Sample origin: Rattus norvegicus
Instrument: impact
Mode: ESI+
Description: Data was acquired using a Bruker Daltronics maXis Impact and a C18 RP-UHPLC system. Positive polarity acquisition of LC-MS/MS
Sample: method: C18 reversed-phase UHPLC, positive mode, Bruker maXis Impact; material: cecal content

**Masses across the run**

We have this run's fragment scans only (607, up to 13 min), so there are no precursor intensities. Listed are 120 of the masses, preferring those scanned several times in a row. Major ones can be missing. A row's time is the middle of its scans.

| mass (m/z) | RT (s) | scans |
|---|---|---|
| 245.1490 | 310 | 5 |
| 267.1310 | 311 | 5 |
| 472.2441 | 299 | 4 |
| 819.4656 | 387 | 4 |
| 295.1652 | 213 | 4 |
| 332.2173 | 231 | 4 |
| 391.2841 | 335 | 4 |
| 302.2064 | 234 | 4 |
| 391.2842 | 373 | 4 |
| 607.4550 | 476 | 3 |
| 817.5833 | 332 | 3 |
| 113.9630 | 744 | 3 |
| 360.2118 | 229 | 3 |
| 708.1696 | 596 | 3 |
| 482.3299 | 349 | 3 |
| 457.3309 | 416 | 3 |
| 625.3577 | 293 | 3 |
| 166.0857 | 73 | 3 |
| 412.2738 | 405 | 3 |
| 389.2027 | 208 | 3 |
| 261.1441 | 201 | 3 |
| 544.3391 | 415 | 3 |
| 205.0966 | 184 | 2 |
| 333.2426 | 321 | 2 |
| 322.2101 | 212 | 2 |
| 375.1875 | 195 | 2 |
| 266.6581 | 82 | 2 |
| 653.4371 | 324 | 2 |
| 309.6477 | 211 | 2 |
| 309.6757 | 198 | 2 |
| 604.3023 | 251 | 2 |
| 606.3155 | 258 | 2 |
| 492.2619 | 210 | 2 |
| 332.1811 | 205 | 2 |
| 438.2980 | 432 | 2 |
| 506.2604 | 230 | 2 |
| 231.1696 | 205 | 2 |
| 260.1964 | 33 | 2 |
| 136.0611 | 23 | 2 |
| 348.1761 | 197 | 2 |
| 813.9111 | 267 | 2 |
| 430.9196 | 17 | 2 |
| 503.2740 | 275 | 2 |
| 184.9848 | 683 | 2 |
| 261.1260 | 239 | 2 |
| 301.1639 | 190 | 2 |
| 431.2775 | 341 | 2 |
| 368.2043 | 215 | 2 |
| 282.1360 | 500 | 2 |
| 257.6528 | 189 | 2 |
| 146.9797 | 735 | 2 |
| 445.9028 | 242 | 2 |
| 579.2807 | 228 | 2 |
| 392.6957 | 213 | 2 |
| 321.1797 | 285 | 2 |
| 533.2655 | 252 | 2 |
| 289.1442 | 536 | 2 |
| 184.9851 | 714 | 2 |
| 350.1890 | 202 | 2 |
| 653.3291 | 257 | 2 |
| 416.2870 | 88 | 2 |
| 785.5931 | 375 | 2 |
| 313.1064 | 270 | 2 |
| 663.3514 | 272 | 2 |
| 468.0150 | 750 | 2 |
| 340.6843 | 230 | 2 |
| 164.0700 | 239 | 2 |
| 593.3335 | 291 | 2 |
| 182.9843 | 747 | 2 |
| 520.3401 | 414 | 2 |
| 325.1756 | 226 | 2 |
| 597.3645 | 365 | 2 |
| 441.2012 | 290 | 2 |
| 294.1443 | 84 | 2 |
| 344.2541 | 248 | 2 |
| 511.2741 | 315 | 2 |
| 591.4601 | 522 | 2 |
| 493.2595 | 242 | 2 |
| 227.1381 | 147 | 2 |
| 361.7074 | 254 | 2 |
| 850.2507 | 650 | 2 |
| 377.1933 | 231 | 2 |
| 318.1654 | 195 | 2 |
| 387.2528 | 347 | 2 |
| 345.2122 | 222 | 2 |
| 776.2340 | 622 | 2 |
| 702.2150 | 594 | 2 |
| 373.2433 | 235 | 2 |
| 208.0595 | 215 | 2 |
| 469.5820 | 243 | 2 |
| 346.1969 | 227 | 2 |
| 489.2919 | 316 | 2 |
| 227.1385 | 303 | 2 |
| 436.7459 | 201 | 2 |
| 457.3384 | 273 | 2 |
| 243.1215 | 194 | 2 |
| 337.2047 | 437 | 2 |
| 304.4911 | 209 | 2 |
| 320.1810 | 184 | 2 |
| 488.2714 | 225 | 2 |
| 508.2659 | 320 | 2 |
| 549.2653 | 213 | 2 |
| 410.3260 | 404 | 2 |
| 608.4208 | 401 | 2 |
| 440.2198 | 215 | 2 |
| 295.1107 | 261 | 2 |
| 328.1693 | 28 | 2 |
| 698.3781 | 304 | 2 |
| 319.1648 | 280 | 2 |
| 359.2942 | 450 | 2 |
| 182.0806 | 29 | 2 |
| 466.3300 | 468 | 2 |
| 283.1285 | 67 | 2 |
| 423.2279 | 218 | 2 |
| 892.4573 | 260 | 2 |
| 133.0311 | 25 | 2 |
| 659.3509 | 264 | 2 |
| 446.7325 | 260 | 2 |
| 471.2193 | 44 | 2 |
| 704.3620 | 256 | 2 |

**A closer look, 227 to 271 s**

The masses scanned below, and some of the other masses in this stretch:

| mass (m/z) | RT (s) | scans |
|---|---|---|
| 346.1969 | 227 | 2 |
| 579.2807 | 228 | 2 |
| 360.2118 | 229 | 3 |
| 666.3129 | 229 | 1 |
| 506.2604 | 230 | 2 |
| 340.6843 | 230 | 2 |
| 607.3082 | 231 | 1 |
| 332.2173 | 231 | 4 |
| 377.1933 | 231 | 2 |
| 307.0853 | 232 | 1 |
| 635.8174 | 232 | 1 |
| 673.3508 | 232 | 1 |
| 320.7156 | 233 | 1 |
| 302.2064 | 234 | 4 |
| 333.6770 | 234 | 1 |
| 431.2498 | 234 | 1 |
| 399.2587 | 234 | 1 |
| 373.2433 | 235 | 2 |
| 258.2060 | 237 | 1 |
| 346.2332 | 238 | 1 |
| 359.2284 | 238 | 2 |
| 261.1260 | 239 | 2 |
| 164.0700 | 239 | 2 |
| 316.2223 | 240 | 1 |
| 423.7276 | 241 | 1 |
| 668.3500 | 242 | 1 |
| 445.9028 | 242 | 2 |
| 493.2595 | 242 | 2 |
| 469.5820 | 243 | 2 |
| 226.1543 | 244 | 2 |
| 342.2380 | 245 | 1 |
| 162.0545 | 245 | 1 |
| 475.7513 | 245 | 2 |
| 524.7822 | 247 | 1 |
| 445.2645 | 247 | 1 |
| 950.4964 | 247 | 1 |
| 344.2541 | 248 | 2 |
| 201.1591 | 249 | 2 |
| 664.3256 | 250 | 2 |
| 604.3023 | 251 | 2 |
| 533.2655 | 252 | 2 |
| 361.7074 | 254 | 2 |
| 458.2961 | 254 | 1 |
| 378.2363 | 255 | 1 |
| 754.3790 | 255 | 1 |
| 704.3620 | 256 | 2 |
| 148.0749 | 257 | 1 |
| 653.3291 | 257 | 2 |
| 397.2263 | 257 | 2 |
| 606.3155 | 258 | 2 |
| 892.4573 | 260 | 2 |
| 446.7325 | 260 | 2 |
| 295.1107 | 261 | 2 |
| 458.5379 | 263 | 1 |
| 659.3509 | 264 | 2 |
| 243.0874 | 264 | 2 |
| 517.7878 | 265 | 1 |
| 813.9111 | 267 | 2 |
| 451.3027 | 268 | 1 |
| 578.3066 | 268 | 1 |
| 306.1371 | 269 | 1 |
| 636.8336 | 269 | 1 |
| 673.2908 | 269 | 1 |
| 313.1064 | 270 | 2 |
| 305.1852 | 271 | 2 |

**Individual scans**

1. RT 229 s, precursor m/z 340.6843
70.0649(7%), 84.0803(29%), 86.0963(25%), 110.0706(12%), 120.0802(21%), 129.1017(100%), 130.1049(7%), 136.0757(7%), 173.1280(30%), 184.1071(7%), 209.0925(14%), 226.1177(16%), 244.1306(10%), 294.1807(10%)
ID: By mass alone: 136.0757 C8H10NO+, 110.0706 C5H8N3+, 86.0963 C5H12N+, 84.0803 C5H10N+, 70.0649 C4H8N+. No confident formula. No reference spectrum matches.

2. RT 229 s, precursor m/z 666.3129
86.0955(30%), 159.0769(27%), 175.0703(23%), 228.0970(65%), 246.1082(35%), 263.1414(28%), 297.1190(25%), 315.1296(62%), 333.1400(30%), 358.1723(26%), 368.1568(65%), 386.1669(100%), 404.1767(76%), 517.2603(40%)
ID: By mass alone: 86.0955 C5H12N+. No confident formula. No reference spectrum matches.

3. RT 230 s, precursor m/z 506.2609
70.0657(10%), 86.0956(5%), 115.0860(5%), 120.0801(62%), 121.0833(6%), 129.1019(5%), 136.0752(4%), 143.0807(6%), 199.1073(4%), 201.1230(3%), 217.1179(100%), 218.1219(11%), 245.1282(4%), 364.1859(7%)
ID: Likely formula C24H35N5O7 ([M+H]+, ion C24H36N5O7+). Estimated probability 0.90.
Ranked candidates for C24H35N5O7 [M+H]+:
  CC(N)C(=O)NC(C)C(=O)NC(Cc1ccccc1)C(=O)N1CCCC1C(=O)NC(C(=O)O)C(C)O (in silico) (17%)
  none of these (83%)
Peak assignments:
  364.1859 C18H26N3O5+
  217.1179 C9H17N2O4+
  199.1073 C9H15N2O3+
  143.0807 C6H11N2O2+
  115.0860 C5H11N2O+
  86.0956 C5H12N+
  70.0657 C4H8N+

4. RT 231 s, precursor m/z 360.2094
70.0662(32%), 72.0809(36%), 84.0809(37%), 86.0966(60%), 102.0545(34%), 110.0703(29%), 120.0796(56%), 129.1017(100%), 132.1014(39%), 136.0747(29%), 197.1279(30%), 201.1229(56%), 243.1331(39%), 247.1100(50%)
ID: By mass alone: 132.1014 C6H14NO2+, 110.0703 C5H8N3+, 102.0545 C4H8NO2+, 86.0966 C5H12N+, 84.0809 C5H10N+, 72.0809 C4H10N+. No confident formula. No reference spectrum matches.

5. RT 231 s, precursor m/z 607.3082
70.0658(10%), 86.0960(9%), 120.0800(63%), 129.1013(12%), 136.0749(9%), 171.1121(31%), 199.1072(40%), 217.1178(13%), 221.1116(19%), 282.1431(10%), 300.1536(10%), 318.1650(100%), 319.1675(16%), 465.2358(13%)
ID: By mass alone: 86.0960 C5H12N+. No confident formula. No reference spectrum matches.

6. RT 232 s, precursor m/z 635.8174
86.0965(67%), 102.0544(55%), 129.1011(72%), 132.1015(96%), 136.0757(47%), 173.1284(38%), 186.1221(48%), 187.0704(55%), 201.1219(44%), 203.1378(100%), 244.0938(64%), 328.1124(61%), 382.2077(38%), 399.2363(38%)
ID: By mass alone: 136.0757 C8H10NO+, 132.1015 C6H14NO2+, 102.0544 C4H8NO2+, 86.0965 C5H12N+. No confident formula. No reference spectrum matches.

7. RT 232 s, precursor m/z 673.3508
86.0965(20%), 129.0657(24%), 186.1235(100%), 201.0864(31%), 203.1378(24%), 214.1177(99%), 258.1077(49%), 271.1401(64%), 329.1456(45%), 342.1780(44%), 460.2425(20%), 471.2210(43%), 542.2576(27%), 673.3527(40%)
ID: By mass alone: 86.0965 C5H12N+. No confident formula. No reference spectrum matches.

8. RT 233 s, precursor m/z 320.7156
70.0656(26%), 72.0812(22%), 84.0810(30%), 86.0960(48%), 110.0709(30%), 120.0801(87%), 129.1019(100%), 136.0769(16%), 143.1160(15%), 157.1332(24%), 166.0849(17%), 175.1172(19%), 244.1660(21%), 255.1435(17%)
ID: By mass alone: 86.0960 C5H12N+, 84.0810 C5H10N+, 72.0812 C4H10N+, 70.0656 C4H8N+. No confident formula. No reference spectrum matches.

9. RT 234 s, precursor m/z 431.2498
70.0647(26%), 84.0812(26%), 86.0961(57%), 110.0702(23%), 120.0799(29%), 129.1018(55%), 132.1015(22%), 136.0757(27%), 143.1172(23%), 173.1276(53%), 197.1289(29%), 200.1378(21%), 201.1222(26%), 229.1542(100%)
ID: Likely formula C19H34N4O7 ([M+H]+, ion C19H35N4O7+). This scan alone may not settle the call. Estimated probability 0.80.
Peak assignments:
  229.1542 C11H21N2O3+
  201.1222 C9H17N2O3+
  200.1378 C9H18N3O2+
  173.1276 C8H17N2O2+
  143.1172 C7H15N2O+
  136.0757 C8H10NO+
  132.1015 C6H14NO2+
  110.0702 C5H8N3+
  86.0961 C5H12N+
  84.0812 C5H10N+
  70.0647 C4H8N+

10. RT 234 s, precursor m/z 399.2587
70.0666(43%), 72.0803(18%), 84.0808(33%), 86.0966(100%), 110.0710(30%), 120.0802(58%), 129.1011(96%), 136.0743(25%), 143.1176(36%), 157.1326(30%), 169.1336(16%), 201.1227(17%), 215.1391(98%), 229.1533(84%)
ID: Likely formula C19H34N4O5 ([M+H]+, ion C19H35N4O5+). Estimated probability 0.91. Class: Polypeptides. This scan alone may not settle the call.
Ranked candidates for C19H34N4O5 [M+H]+:
  CCC(C)C(NC(=O)C(C)N)C(=O)N1CCCC1C(=O)NC(C(=O)O)C(C)C (in silico) (6%)
  CC(C)CC(NC(=O)C(C)N)C(=O)N1CCCC1C(=O)NC(C(=O)O)C(C)C (in silico) (5%)
  none of these (89%)
Peak assignments:
  229.1533 C11H21N2O3+
  215.1391 C10H19N2O3+
  201.1227 C9H17N2O3+
  169.1336 C9H17N2O+
  157.1326 C8H17N2O+
  143.1176 C7H15N2O+
  136.0743 C8H10NO+
  110.0710 C5H8N3+
  86.0966 C5H12N+
  84.0808 C5H10N+
  72.0803 C4H10N+

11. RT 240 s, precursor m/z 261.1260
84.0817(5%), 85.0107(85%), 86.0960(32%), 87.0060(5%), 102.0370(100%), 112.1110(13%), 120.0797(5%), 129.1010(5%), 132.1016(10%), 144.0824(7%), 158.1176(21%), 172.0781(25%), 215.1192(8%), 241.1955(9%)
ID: Likely formula C11H20N2O3S ([M+H]+, ion C11H21N2O3S+). Estimated probability 0.96. Class: Carboxylic acids and derivatives.
Peak assignments:
  215.1192 C10H19N2OS+
  172.0781 C8H14NOS+
  158.1176 C8H16NO2+
  132.1016 C6H14NO2+
  112.1110 C7H14N+
  102.0370 C4H8NS+
  86.0960 C5H12N+
  85.0107 C4H5S+

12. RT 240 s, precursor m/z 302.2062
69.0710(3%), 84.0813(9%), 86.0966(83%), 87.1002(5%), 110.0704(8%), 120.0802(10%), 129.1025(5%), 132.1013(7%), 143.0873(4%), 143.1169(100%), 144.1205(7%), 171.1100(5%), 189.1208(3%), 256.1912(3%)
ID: Likely formula C14H27N3O4 ([M+H]+, ion C14H28N3O4+). Estimated probability 0.96.
Ranked candidates for C14H27N3O4 [M+H]+:
  Gly-Ile-Ile, CCC(C)C(NC(=O)C(NC(=O)CN)C(C)CC)C(=O)O (17%)
  Gly-Leu-Ile, CCC(C)C(NC(=O)C(CC(C)C)NC(=O)CN)C(=O)O (5%)
  Gly-Ile-Leu, CCC(C)C(NC(=O)CN)C(=O)NC(CC(C)C)C(=O)O (4%)
  none of these (74%)
Peak assignments:
  143.1169 C7H15N2O+
  132.1013 C6H14NO2+
  110.0704 C5H8N3+
  86.0966 C5H12N+
  84.0813 C5H10N+

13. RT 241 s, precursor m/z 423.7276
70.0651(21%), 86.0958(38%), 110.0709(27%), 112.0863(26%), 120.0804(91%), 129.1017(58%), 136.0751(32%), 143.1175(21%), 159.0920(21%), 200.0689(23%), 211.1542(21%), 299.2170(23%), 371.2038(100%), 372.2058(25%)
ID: By mass alone: 143.1175 C7H15N2O+, 112.0863 C5H10N3+, 86.0958 C5H12N+, 70.0651 C4H8N+. No confident formula. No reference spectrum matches.

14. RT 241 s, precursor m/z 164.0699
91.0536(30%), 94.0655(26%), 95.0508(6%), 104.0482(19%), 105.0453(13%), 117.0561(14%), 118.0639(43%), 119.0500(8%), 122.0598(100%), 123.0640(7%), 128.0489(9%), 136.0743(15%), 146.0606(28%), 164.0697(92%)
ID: Likely formula C9H9NO2 ([M+H]+, ion C9H10NO2+). Estimated probability 0.96.
Ranked candidates for C9H9NO2 [M+H]+:
  O=C1CCc2cccc(O)c2N1 (25%)
  5-hydroxy-3,4-dihydro-2(1h)-quinolinone, O=C1CCc2c(O)cccc2N1 (11%)
  O=C1CCc2cc(O)ccc2N1 (6%)
  none of these (58%)
Peak assignments:
  164.0697 precursor
  136.0743 C8H10NO+
  128.0489 C9H6N+
  122.0598 C7H8NO+
  118.0639 C8H8N+
  117.0561 C8H7N+•
  104.0482 C7H6N+
  94.0655 C6H8N+
  91.0536 C7H7+

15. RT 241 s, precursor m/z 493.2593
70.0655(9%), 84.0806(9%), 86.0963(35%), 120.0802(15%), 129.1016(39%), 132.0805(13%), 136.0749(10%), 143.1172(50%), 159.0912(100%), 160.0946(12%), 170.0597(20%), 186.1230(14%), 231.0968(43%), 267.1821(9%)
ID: By mass alone: 159.0912 C10H11N2+, 132.0805 C9H10N+, 86.0963 C5H12N+, 84.0806 C5H10N+, 70.0655 C4H8N+. No confident formula. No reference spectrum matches.

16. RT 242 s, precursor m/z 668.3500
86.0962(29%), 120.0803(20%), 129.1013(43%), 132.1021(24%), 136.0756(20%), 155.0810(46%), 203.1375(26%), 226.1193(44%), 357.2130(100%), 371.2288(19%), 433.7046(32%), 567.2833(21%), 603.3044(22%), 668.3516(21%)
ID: By mass alone: 155.0810 C7H11N2O2+, 136.0756 C8H10NO+, 132.1021 C6H14NO2+, 86.0962 C5H12N+. No confident formula. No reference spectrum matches.

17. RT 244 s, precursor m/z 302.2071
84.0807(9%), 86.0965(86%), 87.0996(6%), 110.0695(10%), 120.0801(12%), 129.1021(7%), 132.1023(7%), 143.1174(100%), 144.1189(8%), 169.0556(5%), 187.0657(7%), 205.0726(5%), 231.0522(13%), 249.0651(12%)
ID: Likely formula C14H27N3O4 ([M+H]+, ion C14H28N3O4+). Estimated probability 0.97.
Peak assignments:
  143.1174 C7H15N2O+
  132.1023 C6H14NO2+
  86.0965 C5H12N+
  84.0807 C5H10N+

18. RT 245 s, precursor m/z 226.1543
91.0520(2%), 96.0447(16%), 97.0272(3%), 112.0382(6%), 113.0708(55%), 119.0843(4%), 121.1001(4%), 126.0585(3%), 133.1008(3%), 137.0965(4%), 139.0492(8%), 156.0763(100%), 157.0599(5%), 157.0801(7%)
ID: Likely formula C11H19N3O2 ([M+H]+, ion C11H20N3O2+). Estimated probability 0.98. Class: Diazines.
Ranked candidates for C11H19N3O2 [M+H]+:
  CCCC(C)C1(CC)C(=N)NC(O)=NC1=O (38%)
  none of these (62%)
Peak assignments:
  156.0763 C6H10N3O2+
  139.0492 C6H7N2O2+
  113.0708 C5H9N2O+
  112.0382 C5H6NO2+
  96.0447 C5H6NO+

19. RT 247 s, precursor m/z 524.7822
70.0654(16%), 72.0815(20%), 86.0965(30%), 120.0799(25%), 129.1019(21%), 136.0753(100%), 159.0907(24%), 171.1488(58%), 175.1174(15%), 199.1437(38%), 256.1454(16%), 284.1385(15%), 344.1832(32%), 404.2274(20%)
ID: By mass alone: 171.1488 C9H19N2O+, 159.0907 C10H11N2+, 136.0753 C8H10NO+, 86.0965 C5H12N+, 70.0654 C4H8N+. No confident formula. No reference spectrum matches.

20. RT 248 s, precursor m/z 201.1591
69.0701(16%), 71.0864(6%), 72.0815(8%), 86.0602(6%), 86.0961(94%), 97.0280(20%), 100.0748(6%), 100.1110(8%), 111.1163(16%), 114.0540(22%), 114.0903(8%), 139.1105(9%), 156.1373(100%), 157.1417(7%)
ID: Ion formula C10H21N2O2+; adduct and structure open. Estimated probability 0.96.
Peak assignments:
  156.1373 C9H18NO+
  139.1105 C9H15O+
  114.0903 C6H12NO+
  114.0540 C5H8NO2+
  111.1163 C8H15+
  100.1110 C6H14N+
  100.0748 C5H10NO+
  97.0280 C5H5O2+
  86.0961 C5H12N+
  86.0602 C4H8NO+
  69.0701 C5H9+

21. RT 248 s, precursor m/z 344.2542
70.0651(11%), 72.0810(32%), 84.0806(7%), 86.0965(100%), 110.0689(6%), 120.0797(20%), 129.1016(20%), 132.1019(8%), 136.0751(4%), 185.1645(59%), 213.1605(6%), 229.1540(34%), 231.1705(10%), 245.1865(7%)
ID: Likely formula C17H33N3O4 ([M+H]+, ion C17H34N3O4+). Estimated probability 0.95.
Peak assignments:
  231.1705 C11H23N2O3+
  229.1540 C11H21N2O3+
  185.1645 C10H21N2O+
  136.0751 C8H10NO+
  132.1019 C6H14NO2+
  86.0965 C5H12N+
  84.0806 C5H10N+
  72.0810 C4H10N+
  70.0651 C4H8N+

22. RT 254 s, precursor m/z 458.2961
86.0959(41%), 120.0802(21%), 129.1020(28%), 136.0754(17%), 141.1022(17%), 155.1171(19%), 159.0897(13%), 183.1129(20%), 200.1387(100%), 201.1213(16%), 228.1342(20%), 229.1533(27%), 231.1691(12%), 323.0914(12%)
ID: Likely formula C21H39N5O6 ([M+H]+, ion C21H40N5O6+). Estimated probability 0.85.
Peak assignments:
  231.1691 C11H23N2O3+
  229.1533 C11H21N2O3+
  228.1342 C10H18N3O3+
  200.1387 C9H18N3O2+
  183.1129 C9H15N2O2+
  155.1171 C8H15N2O+
  141.1022 C7H13N2O+
  136.0754 C8H10NO+
  86.0959 C5H12N+

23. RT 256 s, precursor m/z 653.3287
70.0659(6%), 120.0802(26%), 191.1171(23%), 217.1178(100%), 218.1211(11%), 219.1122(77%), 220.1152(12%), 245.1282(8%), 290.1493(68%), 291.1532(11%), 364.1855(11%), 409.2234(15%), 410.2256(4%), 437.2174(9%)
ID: Likely formula C33H44N6O8 ([M+H]+, ion C33H45N6O8+). Estimated probability 0.77.
Peak assignments:
  364.1855 C18H26N3O5+
  290.1493 C15H20N3O3+
  245.1282 C14H17N2O2+
  219.1122 C12H15N2O2+
  191.1171 C11H15N2O+

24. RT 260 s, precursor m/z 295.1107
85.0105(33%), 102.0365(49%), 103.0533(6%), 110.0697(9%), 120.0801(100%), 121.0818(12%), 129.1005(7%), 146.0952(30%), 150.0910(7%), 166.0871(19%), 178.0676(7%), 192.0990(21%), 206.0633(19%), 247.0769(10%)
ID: Likely formula C14H18N2O3S ([M+H]+, ion C14H19N2O3S+). Estimated probability 0.88. Class: Carboxylic acids and derivatives.
Ranked candidates for C14H18N2O3S [M+H]+:
  CC1NC(C(=O)NC(Cc2ccccc2)C(=O)O)CS1 (20%)
  none of these (80%)
Peak assignments:
  206.0633 C11H12NOS+
  178.0676 C10H12NS+
  150.0910 C9H12NO+
  146.0952 C10H12N+
  103.0533 C8H7+
  102.0365 C4H8NS+
  85.0105 C4H5S+

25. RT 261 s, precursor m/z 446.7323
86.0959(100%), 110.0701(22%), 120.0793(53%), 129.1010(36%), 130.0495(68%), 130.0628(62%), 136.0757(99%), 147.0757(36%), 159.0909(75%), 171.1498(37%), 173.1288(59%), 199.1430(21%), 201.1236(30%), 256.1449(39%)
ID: By mass alone: 159.0909 C10H11N2+, 147.0757 C5H11N2O3+, 136.0757 C8H10NO+, 130.0495 C5H8NO3+, 110.0701 C5H8N3+, 86.0959 C5H12N+. No confident formula. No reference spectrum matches.

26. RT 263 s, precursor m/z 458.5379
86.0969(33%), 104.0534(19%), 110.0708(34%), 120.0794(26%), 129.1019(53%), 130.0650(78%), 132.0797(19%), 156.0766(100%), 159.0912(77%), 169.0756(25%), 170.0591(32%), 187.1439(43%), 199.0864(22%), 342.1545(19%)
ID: By mass alone: 159.0912 C10H11N2+, 132.0797 C9H10N+, 130.0650 C9H8N+, 86.0969 C5H12N+. No confident formula. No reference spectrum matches.

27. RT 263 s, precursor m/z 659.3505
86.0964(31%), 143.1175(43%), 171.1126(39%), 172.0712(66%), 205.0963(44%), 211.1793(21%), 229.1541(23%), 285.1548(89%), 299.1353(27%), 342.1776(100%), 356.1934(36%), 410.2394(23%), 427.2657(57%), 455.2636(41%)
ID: By mass alone: 143.1175 C7H15N2O+, 86.0964 C5H12N+. No confident formula. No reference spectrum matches.

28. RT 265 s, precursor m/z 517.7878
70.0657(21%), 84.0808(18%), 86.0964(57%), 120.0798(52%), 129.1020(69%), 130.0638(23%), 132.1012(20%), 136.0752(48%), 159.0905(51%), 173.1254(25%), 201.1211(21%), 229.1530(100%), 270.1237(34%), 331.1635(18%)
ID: By mass alone: 159.0905 C10H11N2+, 136.0752 C8H10NO+, 130.0638 C9H8N+, 86.0964 C5H12N+, 84.0808 C5H10N+, 70.0657 C4H8N+. No confident formula. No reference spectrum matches.

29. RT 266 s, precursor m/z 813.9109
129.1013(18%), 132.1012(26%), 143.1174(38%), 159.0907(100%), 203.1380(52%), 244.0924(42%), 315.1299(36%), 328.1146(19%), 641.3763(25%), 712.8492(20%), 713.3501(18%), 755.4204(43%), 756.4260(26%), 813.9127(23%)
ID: By mass alone: 159.0907 C10H11N2+, 143.1174 C7H15N2O+. No confident formula. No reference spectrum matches.

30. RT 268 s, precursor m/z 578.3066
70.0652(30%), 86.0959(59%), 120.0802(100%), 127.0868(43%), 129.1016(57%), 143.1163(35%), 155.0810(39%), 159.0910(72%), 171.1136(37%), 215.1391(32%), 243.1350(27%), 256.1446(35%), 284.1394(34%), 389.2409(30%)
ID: By mass alone: 159.0910 C10H11N2+, 155.0810 C7H11N2O2+, 127.0868 C6H11N2O+, 86.0959 C5H12N+, 70.0652 C4H8N+. Tentative formulas, best first: C29H44N3O9+ 0.12. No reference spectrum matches.

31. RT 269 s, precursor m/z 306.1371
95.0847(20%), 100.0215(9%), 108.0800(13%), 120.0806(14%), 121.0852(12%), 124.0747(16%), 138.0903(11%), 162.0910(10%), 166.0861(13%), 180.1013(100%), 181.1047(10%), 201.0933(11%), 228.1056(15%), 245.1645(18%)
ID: Tentative formulas, best first: C13H24NO5S+ 0.66. The first would be C13H23NO5S as [M+H]+. If C13H24NO5S+: assigned ions: 201.0933 C10H17O2S+, 180.1013 C10H14NO2+, 166.0861 C9H12NO2+, 162.0910 C10H12NO+, 138.0903 C8H12NO+, 124.0747 C7H10NO+, 121.0852 C5H13O3+, 108.0800 C7H10N+, 100.0215 C4H6NS+, 95.0847 C7H11+. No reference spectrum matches.

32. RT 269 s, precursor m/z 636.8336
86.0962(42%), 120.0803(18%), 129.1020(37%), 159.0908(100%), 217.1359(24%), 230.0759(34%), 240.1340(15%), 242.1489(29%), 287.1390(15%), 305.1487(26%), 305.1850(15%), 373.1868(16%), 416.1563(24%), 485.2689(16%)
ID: By mass alone: 159.0908 C10H11N2+, 86.0962 C5H12N+. No confident formula. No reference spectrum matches.

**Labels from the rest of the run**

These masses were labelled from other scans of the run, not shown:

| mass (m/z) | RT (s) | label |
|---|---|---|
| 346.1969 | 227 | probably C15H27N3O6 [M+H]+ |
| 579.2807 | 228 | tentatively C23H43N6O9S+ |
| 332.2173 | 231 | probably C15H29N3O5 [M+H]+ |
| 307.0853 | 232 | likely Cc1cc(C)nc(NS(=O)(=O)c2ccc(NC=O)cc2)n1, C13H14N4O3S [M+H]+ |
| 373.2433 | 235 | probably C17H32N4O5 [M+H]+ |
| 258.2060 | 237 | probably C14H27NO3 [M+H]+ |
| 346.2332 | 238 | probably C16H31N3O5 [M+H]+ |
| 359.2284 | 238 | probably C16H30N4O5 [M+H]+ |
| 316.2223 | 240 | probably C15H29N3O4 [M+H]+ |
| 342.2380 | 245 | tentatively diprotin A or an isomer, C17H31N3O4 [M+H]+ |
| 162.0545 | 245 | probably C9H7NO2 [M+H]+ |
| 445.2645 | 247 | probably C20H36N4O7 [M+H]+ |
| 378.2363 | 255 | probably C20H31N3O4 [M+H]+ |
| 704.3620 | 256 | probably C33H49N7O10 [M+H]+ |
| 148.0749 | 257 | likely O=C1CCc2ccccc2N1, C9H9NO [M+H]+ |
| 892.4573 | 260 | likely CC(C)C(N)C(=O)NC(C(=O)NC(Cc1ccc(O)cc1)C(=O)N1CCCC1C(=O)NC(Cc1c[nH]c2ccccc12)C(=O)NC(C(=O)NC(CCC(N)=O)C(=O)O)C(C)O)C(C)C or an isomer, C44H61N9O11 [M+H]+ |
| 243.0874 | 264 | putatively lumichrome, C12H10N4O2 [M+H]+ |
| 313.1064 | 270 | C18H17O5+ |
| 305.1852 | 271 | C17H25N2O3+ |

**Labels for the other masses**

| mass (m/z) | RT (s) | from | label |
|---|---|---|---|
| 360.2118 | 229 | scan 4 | unknown |
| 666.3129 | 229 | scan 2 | unknown |
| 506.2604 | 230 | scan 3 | probably C24H35N5O7 [M+H]+ |
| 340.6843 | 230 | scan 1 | unknown |
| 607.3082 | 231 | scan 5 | unknown |
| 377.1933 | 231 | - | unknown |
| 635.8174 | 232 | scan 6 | unknown |
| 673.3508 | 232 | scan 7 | unknown |
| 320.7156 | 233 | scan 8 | unknown |
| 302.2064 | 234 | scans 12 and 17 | probably C14H27N3O4 [M+H]+ |
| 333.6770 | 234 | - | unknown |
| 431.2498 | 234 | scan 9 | probably C19H34N4O7 [M+H]+ |
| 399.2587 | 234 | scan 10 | probably C19H34N4O5 [M+H]+ |
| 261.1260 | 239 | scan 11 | probably C11H20N2O3S [M+H]+ |
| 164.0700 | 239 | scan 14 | probably C9H9NO2 [M+H]+ |
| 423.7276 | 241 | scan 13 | unknown |
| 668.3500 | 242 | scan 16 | unknown |
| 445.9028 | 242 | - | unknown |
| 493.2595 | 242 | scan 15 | unknown |
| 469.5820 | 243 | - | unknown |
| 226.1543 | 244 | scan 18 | probably C11H19N3O2 [M+H]+ |
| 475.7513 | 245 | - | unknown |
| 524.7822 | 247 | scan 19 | unknown |
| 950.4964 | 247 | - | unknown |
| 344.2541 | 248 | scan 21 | probably C17H33N3O4 [M+H]+ |
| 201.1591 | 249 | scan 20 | C10H21N2O2+ |
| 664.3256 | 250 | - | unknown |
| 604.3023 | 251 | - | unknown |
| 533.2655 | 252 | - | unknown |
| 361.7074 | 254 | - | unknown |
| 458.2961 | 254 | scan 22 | probably C21H39N5O6 [M+H]+ |
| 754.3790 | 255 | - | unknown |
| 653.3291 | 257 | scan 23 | probably C33H44N6O8 [M+H]+ |
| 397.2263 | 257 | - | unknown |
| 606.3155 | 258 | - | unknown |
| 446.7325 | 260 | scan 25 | unknown |
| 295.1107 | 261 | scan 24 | probably C14H18N2O3S [M+H]+ |
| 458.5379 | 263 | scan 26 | unknown |
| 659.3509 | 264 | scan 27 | unknown |
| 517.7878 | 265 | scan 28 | unknown |
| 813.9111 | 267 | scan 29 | unknown |
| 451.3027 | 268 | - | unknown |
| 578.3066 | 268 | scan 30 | unknown |
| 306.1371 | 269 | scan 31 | unknown |
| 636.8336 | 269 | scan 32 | unknown |
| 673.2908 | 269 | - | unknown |